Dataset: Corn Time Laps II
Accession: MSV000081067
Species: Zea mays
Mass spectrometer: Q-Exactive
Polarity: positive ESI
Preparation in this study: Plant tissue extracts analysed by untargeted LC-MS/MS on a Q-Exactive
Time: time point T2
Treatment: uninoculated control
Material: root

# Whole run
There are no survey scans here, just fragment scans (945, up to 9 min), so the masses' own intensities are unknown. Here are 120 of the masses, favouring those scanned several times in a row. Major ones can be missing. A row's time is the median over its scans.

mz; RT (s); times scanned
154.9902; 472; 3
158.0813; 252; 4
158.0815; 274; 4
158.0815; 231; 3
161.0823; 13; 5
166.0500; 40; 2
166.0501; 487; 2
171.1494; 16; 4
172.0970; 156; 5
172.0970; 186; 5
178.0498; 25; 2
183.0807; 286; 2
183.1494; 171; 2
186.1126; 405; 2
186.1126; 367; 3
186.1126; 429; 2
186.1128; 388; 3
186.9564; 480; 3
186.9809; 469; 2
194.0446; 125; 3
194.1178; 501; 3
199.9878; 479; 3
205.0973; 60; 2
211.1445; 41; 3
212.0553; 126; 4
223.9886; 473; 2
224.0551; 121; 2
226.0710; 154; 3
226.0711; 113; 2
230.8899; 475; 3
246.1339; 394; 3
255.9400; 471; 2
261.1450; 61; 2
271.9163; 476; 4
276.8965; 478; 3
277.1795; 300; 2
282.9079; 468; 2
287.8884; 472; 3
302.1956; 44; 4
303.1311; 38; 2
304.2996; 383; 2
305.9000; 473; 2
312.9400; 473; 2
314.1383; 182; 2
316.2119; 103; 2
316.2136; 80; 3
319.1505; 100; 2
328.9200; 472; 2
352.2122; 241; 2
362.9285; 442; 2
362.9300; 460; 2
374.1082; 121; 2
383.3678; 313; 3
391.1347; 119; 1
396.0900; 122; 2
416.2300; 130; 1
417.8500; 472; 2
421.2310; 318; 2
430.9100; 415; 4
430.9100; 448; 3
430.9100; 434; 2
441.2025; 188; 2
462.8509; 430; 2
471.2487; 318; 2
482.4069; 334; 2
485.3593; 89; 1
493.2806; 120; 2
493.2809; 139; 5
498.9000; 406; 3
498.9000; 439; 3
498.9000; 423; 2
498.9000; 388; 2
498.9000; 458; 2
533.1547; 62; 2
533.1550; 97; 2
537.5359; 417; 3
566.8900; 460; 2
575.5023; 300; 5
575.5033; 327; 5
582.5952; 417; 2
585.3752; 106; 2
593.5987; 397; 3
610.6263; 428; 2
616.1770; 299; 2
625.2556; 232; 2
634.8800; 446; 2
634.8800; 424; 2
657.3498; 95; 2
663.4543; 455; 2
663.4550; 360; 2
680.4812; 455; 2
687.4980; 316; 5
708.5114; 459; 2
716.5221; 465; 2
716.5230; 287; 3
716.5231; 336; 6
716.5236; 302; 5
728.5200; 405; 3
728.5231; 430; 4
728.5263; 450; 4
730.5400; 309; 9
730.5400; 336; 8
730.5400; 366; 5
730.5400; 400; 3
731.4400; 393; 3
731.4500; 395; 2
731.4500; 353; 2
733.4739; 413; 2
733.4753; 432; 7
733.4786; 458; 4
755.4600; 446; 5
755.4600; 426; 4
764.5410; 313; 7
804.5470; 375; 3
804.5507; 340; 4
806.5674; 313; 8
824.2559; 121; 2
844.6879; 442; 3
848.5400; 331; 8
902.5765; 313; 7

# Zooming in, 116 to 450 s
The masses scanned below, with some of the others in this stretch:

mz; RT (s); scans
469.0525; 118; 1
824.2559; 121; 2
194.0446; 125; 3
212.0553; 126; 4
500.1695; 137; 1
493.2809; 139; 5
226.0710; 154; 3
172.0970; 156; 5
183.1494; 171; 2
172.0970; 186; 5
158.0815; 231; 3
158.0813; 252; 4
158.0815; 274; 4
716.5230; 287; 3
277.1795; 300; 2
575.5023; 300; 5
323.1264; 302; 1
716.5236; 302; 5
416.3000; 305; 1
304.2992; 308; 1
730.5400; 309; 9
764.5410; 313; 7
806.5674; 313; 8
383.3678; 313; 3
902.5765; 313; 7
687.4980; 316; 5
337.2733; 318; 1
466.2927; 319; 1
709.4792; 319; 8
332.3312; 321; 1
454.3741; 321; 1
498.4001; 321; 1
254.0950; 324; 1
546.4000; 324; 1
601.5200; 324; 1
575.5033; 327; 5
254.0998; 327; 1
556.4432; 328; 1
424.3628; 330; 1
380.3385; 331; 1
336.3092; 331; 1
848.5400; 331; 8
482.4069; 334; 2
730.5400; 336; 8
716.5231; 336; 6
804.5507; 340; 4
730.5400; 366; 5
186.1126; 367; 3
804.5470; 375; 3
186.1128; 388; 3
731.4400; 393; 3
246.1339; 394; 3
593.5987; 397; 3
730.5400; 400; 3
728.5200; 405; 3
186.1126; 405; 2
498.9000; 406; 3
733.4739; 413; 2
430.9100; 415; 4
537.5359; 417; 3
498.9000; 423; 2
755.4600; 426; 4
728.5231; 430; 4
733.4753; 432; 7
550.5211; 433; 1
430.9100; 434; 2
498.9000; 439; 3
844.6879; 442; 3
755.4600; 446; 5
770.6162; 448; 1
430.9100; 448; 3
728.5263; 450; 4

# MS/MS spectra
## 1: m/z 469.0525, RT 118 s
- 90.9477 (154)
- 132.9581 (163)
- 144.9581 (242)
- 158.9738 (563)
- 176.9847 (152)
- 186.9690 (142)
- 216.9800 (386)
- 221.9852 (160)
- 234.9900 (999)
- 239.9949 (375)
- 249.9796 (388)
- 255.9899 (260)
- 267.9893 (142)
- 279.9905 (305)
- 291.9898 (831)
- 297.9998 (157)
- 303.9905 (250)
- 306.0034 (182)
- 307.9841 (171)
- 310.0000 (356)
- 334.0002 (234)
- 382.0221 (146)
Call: Likely iron adduct ion: FeC12H21N4O12+. Estimated probability 0.74.

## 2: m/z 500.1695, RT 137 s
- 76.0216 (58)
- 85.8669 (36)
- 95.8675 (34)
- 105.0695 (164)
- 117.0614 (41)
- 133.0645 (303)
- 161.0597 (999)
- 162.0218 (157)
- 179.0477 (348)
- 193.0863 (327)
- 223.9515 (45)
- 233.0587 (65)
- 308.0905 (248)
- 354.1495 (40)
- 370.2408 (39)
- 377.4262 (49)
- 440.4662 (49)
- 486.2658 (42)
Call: [M+H]+ of C21H29N3O9S; a weak lead is S-sinapylglutathione, COc1cc(C=CCSCC(NC(=O)CCC(N)C(=O)O)C(=O)NCC(=O)O)cc(OC)c1O or something close to it. Estimated probability 0.50. Class: Carboxylic acids and derivatives.
Chance of each structure for C21H29N3O9S [M+H]+:
- S-sinapylglutathione, COc1cc(C=CCSCC(NC(=O)CCC(N)C(=O)O)C(=O)NCC(=O)O)cc(OC)c1O 0.43
- sinapyl-glutathione, COc1cc(C=CCNC(CCC(=O)NC(CS)C(=O)NCC(=O)O)C(=O)O)cc(OC)c1O 0.06
- not listed 0.51
Peaks:
- 76.0216: C2H6NS+
- 105.0695: C8H9+
- 133.0645: C9H9O+
- 161.0597: C10H9O2+
- 162.0218: C5H8NO3S+
- 193.0863: C11H13O3+

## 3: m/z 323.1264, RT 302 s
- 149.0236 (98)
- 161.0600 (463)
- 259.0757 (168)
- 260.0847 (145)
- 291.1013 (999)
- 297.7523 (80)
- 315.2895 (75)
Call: Tentative composition C20H19O4+. This scan alone may not settle the call. Estimated probability 0.75.
Peaks:
- 149.0236: C8H5O3+
- 161.0600: C10H9O2+
- 259.0757: C18H11O2+
- 291.1013: C19H15O3+ (CH4O lost)

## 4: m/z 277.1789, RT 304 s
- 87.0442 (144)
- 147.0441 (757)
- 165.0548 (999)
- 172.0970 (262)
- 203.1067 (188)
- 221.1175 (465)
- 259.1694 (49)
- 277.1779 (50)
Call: [M+H]+ of C17H24O3, probably 3,5-Di-tert-butyl-4-hydroxycinnamic acid, (E)-, CC(C)(C)c1cc(C=CC(=O)O)cc(C(C)(C)C)c1O. Estimated probability 0.71.
Chance of each structure for C17H24O3 [M+H]+:
- 3,5-Di-tert-butyl-4-hydroxycinnamic acid, (E)-, CC(C)(C)c1cc(C=CC(=O)O)cc(C(C)(C)C)c1O 0.71
- not listed 0.29
Peaks:
- 87.0442: C4H7O2+
- 147.0441: C9H7O2+ coumaroyl acylium
- 165.0548: C9H9O3+
- 203.1067: C13H15O2+ (C4H10O lost)
- 221.1175: C13H17O3+ (C4H8 lost)
- 259.1694: C17H23O2+ (H2O lost)
- 277.1779: C17H25O3+ precursor

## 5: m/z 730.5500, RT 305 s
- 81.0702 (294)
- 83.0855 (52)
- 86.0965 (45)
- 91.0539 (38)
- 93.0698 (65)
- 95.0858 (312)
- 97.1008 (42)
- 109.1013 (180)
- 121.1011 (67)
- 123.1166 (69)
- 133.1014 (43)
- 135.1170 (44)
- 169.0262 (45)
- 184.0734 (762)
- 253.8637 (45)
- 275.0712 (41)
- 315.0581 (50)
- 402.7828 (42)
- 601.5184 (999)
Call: By mass alone: 123.1166 C9H15+, 121.1011 C9H13+, 109.1013 C8H13+, 95.0858 C7H11+, 93.0698 C7H9+, 83.0855 C6H11+, 81.0702 C6H9+.

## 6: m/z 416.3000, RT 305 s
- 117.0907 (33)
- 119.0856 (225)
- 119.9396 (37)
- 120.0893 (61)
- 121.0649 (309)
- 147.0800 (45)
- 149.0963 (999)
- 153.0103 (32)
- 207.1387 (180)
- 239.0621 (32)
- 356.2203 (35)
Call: Tentative composition C22H42NO6+. Estimated probability 0.67.
Peaks:
- 119.0856: C9H11+
- 121.0649: C8H9O+
- 147.0800: C10H11O+
- 149.0963: C10H13O+
- 207.1387: C13H19O2+

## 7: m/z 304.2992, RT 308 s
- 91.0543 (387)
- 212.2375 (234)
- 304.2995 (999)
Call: [M]+ of C21H38N: Benzododecinium, CCCCCCCCCCCC[N+](C)(C)Cc1ccccc1, or an isomer much like it. Estimated probability 0.97. Class: Benzene and substituted derivatives.
Peaks:
- 91.0543: C7H7+
- 212.2375: C14H30N+ (C7H8 lost)
- 304.2995: C21H38N+ precursor

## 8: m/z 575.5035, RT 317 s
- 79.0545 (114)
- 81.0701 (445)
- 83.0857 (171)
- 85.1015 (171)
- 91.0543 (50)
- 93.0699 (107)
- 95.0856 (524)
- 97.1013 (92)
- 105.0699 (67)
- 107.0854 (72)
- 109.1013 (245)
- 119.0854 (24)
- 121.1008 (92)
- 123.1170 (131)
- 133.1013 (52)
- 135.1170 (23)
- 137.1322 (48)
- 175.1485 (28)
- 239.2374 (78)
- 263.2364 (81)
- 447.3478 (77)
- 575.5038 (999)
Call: Tentative composition C37H67O4+. This spectrum alone may not be enough to confirm it. Estimated probability 0.68.
Peaks:
- 79.0545: C6H7+
- 81.0701: C6H9+
- 83.0857: C6H11+
- 85.1015: C6H13+
- 91.0543: C7H7+
- 93.0699: C7H9+
- 95.0856: C7H11+
- 97.1013: C7H13+
- 105.0699: C8H9+
- 107.0854: C8H11+
- 109.1013: C8H13+
- 119.0854: C9H11+
- 121.1008: C9H13+
- 123.1170: C9H15+
- 133.1013: C10H13+
- 135.1170: C10H15+
- 137.1322: C10H17+
- 175.1485: C13H19+
- 239.2374: C16H31O+
- 263.2364: C18H31O+
- 447.3478: C28H47O4+
- 575.5038: C37H67O4+ precursor

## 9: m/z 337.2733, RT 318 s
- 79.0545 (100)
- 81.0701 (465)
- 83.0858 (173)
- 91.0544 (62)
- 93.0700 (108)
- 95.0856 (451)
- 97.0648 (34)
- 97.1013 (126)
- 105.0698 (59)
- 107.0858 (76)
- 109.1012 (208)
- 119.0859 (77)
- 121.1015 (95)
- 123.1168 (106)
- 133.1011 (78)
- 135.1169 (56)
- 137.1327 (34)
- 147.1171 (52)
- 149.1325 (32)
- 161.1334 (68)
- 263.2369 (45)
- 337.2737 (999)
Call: A weak lead: MG 18:2, C21H38O4, [M+H-H2O]+. Estimated probability 0.58.
Peaks:
- 79.0545: C6H7+
- 81.0701: C6H9+
- 83.0858: C6H11+
- 91.0544: C7H7+
- 93.0700: C7H9+
- 95.0856: C7H11+
- 97.0648: C6H9O+
- 97.1013: C7H13+
- 105.0698: C8H9+
- 107.0858: C8H11+
- 109.1012: C8H13+
- 119.0859: C9H11+
- 121.1015: C9H13+
- 123.1168: C9H15+
- 133.1011: C10H13+
- 135.1169: C10H15+
- 137.1327: C10H17+
- 147.1171: C11H15+
- 149.1325: C11H17+
- 161.1334: C12H17+
- 263.2369: C18H31O+ (C3H6O2 lost)
- 337.2737: C21H37O3+ precursor

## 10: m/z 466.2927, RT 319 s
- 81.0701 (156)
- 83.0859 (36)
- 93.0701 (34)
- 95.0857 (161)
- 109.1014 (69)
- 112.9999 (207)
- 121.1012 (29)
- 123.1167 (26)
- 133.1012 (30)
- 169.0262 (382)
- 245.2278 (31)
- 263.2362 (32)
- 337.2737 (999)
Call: [M+NH4]+ of C22H41O7P; a weak lead is CCCCCC=CCC=CCCCCCCCC(=O)OCC(O)COP(=O)(O)OC or something close to it. Estimated probability 0.52. Class: Glycerophospholipids.
Peaks:
- 81.0701: C6H9+
- 95.0857: C7H11+
- 109.1014: C8H13+
- 112.9999: CH6O4P+
- 169.0262: C4H10O5P+
- 337.2737: C21H37O3+

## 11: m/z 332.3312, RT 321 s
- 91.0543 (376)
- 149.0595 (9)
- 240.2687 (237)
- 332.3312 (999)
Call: [M]+ of C23H42N; a weak lead is Benzyl-dimethyl-tetradecylammonium, CCCCCCCCCCCCCC[N+](C)(C)Cc1ccccc1 or something close to it. Estimated probability 0.63. Class: Benzene and substituted derivatives.
Peaks:
- 91.0543: C7H7+
- 240.2687: C16H34N+ (C7H8 lost)
- 332.3312: C23H42N+ precursor

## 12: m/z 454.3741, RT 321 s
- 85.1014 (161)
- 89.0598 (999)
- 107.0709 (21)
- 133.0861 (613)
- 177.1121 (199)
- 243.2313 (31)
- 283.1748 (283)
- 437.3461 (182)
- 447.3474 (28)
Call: [M+NH4]+ of C23H48O7; a weak lead is CCCCCCCCCCCOCCOCCOCCOCCOCCOCCO or something close to it. Estimated probability 0.66.
Peaks:
- 85.1014: C6H13+
- 89.0598: C4H9O2+
- 133.0861: C6H13O3+
- 177.1121: C8H17O4+
- 283.1748: C12H27O7+
- 437.3461: C23H49O7+ (NH3 lost)

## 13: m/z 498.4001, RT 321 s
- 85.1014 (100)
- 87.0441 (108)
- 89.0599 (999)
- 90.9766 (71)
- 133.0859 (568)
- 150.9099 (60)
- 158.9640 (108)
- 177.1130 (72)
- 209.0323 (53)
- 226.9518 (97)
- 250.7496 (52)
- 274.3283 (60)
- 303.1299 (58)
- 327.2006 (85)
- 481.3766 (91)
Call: [M+NH4]+ of C25H52O8; a weak lead is CCCCCCCCCCCOCCOCCOCCOCCOCCOCCOCCO or something close to it. Estimated probability 0.67. Class: Organooxygen compounds.
Peaks:
- 85.1014: C6H13+
- 87.0441: C4H7O2+
- 89.0599: C4H9O2+
- 133.0859: C6H13O3+
- 177.1130: C8H17O4+
- 327.2006: C14H31O8+

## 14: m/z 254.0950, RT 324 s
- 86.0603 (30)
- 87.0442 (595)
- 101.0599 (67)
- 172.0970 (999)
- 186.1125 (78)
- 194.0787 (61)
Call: By mass alone: 101.0599 C5H9O2+, 87.0442 C4H7O2+.

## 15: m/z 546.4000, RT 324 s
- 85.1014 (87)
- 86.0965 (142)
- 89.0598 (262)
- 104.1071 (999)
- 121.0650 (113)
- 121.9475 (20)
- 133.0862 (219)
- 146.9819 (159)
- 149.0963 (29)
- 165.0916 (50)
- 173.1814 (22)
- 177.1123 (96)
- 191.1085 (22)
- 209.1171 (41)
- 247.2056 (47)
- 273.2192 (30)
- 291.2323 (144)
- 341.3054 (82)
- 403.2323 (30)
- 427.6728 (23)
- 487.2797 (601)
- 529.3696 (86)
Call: Tentative composition C29H56NO8+. Estimated probability 0.76.
Peaks:
- 85.1014: C6H13+
- 121.0650: C8H9O+
- 165.0916: C10H13O2+
- 209.1171: C12H17O3+
- 247.2056: C17H27O+
- 291.2323: C19H31O2+
- 341.3054: C21H41O3+

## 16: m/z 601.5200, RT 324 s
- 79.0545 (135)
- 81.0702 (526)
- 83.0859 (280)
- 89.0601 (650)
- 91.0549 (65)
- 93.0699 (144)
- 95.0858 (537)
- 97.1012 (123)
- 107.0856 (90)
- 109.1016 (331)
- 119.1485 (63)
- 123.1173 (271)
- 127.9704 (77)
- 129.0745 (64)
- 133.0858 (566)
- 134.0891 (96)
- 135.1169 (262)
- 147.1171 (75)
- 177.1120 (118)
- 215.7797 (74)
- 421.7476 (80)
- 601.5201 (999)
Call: Ion C39H69O4+, likely [M+H-H2O]+ of C39H70O5; structure open. Estimated probability 0.86. Class: Glycerolipids. This scan alone may not settle the call.
Peaks:
- 79.0545: C6H7+
- 81.0702: C6H9+
- 83.0859: C6H11+
- 91.0549: C7H7+
- 93.0699: C7H9+
- 95.0858: C7H11+
- 97.1012: C7H13+
- 107.0856: C8H11+
- 109.1016: C8H13+
- 123.1173: C9H15+
- 135.1169: C10H15+
- 147.1171: C11H15+
- 601.5201: C39H69O4+ precursor

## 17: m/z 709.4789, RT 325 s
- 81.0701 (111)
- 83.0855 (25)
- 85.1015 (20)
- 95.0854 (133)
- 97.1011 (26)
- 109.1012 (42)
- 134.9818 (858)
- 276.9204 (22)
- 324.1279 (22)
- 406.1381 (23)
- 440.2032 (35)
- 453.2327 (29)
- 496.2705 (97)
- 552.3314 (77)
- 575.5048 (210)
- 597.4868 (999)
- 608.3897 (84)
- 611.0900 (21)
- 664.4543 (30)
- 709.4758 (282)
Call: Ion C38H71NaO8P+, likely [M+Na]+ of C38H71O8P; structure open. Estimated probability 0.97. Class: Glycerophospholipids.
Peaks:
- 81.0701: C6H9+
- 95.0854: C7H11+
- 109.1012: C8H13+
- 134.9818: CH5NaO4P+
- 575.5048: C37H67O4+
- 709.4758: C38H71NaO8P+ precursor

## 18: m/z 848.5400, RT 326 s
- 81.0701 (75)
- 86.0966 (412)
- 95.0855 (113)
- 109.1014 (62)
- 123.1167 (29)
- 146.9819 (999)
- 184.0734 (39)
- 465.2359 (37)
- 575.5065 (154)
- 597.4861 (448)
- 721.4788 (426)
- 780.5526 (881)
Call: By mass alone: 109.1014 C8H13+, 95.0855 C7H11+, 86.0966 C5H12N+, 81.0701 C6H9+.

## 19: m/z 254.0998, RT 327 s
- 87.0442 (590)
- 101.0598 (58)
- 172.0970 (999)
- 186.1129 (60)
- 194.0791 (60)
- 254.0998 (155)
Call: [M+Na]+ of C10H17NO5; best candidate, uncertain: 2-[acetyl(2-acetyloxyethyl)amino]ethyl acetate, CC(=O)OCCN(CCOC(C)=O)C(C)=O. Estimated probability 0.65.
Chance of each structure for C10H17NO5 [M+Na]+:
- 2-[acetyl(2-acetyloxyethyl)amino]ethyl acetate, CC(=O)OCCN(CCOC(C)=O)C(C)=O 0.65
- not listed 0.35
Peaks:
- 87.0442: C4H7O2+
- 101.0598: C5H9O2+
- 172.0970: C8H14NO3+ (C2H3NaO2 lost)
- 186.1129: C9H16NO3+ (CHNaO2 lost)
- 194.0791: C8H13NNaO3+ (C2H4O2 lost)
- 254.0998: C10H17NNaO5+ precursor

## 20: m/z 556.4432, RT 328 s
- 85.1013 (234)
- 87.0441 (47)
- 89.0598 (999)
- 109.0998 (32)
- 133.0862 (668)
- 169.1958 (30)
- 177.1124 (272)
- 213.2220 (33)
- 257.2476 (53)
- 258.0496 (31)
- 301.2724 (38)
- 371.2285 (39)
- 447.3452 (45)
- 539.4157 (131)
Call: [M+NH4]+ of C28H58O9; a weak lead is Octaethylene glycol monododecyl ether, CCCCCCCCCCCCOCCOCCOCCOCCOCCOCCOCCOCCO or something close to it. Estimated probability 0.58. Class: Organooxygen compounds.
Peaks:
- 85.1013: C6H13+
- 87.0441: C4H7O2+
- 89.0598: C4H9O2+
- 133.0862: C6H13O3+
- 177.1124: C8H17O4+
- 257.2476: C16H33O2+
- 539.4157: C28H59O9+ (NH3 lost)

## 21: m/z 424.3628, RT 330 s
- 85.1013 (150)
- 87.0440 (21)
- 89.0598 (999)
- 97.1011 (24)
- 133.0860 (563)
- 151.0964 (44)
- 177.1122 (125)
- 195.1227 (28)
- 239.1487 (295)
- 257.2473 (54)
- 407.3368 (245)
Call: [M+NH4]+ of C22H46O6; probably Laureth-5, CCCCCCCCCCCCOCCOCCOCCOCCOCCO or a near isomer. Estimated probability 0.82. Class: Organooxygen compounds.
Peaks:
- 85.1013: C6H13+
- 151.0964: C6H15O4+
- 239.1487: C10H23O6+
- 407.3368: C22H47O6+ (NH3 lost)

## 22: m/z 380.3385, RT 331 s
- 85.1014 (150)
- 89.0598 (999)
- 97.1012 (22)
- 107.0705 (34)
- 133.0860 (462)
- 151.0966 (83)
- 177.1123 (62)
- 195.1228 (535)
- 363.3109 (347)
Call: [M+NH4]+ of C20H42O5; probably 3,6,9,12-Tetraoxatetracosan-1-ol, CCCCCCCCCCCCOCCOCCOCCOCCO or a near isomer. Estimated probability 0.83. Class: Organooxygen compounds.
Peaks:
- 85.1014: C6H13+
- 151.0966: C6H15O4+
- 195.1228: C8H19O5+
- 363.3109: C20H43O5+ (NH3 lost)

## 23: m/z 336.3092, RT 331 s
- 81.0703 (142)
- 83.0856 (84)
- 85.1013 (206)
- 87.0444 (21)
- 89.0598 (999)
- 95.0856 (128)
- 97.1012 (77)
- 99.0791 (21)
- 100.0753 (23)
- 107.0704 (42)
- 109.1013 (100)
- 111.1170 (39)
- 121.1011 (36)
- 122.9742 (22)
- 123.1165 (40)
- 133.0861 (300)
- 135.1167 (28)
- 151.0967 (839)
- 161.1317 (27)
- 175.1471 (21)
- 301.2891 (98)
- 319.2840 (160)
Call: [M+NH4]+ of C18H38O4; probably Triethylene Glycol Monododecyl Ether, CCCCCCCCCCCCOCCOCCOCCO or a near isomer. Estimated probability 0.70.
Peaks:
- 81.0703: C6H9+
- 83.0856: C6H11+
- 85.1013: C6H13+
- 95.0856: C7H11+
- 97.1012: C7H13+
- 107.0704: C4H11O3+
- 109.1013: C8H13+
- 151.0967: C6H15O4+
- 319.2840: C18H39O4+ (NH3 lost)

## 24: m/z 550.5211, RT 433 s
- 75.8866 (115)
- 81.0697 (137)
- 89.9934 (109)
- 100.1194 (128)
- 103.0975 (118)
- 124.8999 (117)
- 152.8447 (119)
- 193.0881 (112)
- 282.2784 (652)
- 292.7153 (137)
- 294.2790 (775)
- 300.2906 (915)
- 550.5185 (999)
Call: Formula candidates: C35H68NO3+, score 0.67. Top candidate: [M+H]+ of C35H67NO3. Under C35H68NO3+: fragment formulas: 300.2906 C18H38NO2+, 294.2790 C19H36NO+, 282.2784 C18H36NO+, 81.0697 C6H9+.

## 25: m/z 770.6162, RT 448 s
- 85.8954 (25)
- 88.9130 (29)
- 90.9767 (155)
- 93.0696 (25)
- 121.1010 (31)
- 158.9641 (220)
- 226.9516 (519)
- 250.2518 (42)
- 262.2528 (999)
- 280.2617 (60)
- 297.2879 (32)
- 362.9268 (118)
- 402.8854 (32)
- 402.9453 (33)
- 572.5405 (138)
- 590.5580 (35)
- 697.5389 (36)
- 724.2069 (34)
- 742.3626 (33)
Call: Ion C44H84NO9+, likely [M+H]+ of C44H83NO9; structure open. Estimated probability 0.87. Class: Sphingolipids. This scan alone may not settle the call.
Peaks:
- 250.2518: C17H32N+
- 262.2528: C18H32N+
- 572.5405: C38H70NO2+

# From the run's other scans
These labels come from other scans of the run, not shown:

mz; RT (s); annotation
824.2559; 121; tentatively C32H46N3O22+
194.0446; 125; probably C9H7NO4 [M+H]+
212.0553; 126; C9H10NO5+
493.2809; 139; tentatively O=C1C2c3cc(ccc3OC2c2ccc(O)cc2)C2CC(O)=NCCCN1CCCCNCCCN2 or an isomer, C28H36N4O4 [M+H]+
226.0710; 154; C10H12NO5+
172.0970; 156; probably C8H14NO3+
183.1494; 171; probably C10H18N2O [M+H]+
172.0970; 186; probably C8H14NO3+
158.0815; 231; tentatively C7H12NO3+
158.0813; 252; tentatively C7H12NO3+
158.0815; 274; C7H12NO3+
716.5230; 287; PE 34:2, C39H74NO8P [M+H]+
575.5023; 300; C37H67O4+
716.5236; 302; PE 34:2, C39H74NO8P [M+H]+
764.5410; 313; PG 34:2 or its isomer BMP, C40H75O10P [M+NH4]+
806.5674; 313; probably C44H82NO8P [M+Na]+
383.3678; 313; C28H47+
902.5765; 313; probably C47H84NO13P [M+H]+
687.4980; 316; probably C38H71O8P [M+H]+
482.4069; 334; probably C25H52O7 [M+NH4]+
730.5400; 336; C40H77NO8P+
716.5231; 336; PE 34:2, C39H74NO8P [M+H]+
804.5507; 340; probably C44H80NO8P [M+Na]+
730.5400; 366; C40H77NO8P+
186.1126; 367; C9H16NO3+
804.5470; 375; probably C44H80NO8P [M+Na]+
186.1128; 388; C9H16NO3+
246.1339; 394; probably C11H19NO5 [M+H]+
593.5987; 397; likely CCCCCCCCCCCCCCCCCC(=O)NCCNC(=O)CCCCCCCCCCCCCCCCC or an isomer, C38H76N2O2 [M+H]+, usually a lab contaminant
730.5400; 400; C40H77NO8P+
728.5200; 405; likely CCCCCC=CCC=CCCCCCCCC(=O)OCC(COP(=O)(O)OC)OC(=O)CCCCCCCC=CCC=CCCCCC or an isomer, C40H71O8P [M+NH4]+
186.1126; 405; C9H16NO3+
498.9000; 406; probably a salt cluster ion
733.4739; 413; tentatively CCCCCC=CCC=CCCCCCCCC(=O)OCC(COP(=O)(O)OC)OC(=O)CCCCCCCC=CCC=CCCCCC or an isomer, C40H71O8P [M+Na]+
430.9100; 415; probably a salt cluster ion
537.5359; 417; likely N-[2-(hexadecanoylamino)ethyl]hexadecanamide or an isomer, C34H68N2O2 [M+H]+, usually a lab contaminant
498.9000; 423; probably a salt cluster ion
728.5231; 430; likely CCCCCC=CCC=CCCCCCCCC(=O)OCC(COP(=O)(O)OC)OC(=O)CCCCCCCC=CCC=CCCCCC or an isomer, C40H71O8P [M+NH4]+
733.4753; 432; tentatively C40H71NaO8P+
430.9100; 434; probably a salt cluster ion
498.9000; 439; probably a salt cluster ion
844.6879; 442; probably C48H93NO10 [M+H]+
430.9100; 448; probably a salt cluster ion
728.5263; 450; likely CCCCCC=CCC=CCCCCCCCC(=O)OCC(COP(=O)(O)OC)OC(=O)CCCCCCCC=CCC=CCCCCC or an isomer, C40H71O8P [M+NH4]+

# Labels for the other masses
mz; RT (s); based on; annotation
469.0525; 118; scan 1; probably an iron adduct ion
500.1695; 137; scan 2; tentatively S-sinapylglutathione or an isomer, C21H29N3O9S [M+H]+
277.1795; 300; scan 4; likely 3,5-Di-tert-butyl-4-hydroxycinnamic acid, (E)-, C17H24O3 [M+H]+, usually a lab contaminant
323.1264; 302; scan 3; tentatively C20H19O4+
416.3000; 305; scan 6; tentatively C22H42NO6+
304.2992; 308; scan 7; Benzododecinium or an isomer, C21H38N [M]+, usually a lab contaminant
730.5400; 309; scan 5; not assigned
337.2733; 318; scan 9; tentatively MG 18:2, C21H38O4 [M+H-H2O]+
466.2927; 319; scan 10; tentatively CCCCCC=CCC=CCCCCCCCC(=O)OCC(O)COP(=O)(O)OC or an isomer, C22H41O7P [M+NH4]+
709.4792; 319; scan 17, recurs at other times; probably C38H71O8P [M+Na]+ (perhaps background, or a peak's tail)
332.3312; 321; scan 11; tentatively Benzyl-dimethyl-tetradecylammonium or an isomer, C23H42N [M]+, usually a lab contaminant
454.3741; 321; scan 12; tentatively CCCCCCCCCCCOCCOCCOCCOCCOCCOCCO or an isomer, C23H48O7 [M+NH4]+, usually a lab contaminant
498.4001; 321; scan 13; tentatively CCCCCCCCCCCOCCOCCOCCOCCOCCOCCOCCO or an isomer, C25H52O8 [M+NH4]+, usually a lab contaminant
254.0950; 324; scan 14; not assigned
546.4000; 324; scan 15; tentatively C29H56NO8+
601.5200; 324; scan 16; probably C39H70O5 [M+H-H2O]+
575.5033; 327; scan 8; tentatively C37H67O4+
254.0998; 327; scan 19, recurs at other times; tentatively 2-[acetyl(2-acetyloxyethyl)amino]ethyl acetate, C10H17NO5 [M+Na]+, usually a lab contaminant (perhaps background, or a peak's tail)
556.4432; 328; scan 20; tentatively Octaethylene glycol monododecyl ether or an isomer, C28H58O9 [M+NH4]+, usually a lab contaminant
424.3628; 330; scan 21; likely Laureth-5 or an isomer, C22H46O6 [M+NH4]+, usually a lab contaminant
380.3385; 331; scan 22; likely 3,6,9,12-Tetraoxatetracosan-1-ol or an isomer, C20H42O5 [M+NH4]+, usually a lab contaminant
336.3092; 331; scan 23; likely Triethylene Glycol Monododecyl Ether or an isomer, C18H38O4 [M+NH4]+, usually a lab contaminant
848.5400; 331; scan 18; not assigned
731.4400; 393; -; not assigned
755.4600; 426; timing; probably [M+2Na-H]+ of the molecule that gives 728.5231 (C40H71O8P)
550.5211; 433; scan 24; not assigned
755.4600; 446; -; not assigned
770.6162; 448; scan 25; probably C44H83NO9 [M+H]+

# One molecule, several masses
- At 430 s, 2 masses probably come from one molecule, likely CCCCCC=CCC=CCCCCCCCC(=O)OCC(COP(=O)(O)OC)OC(=O)CCCCCCCC=CCC=CCCCCC or an isomer (C40H71O8P): 728.5231 [M+NH4]+ and 755.4600 [M+2Na-H]+.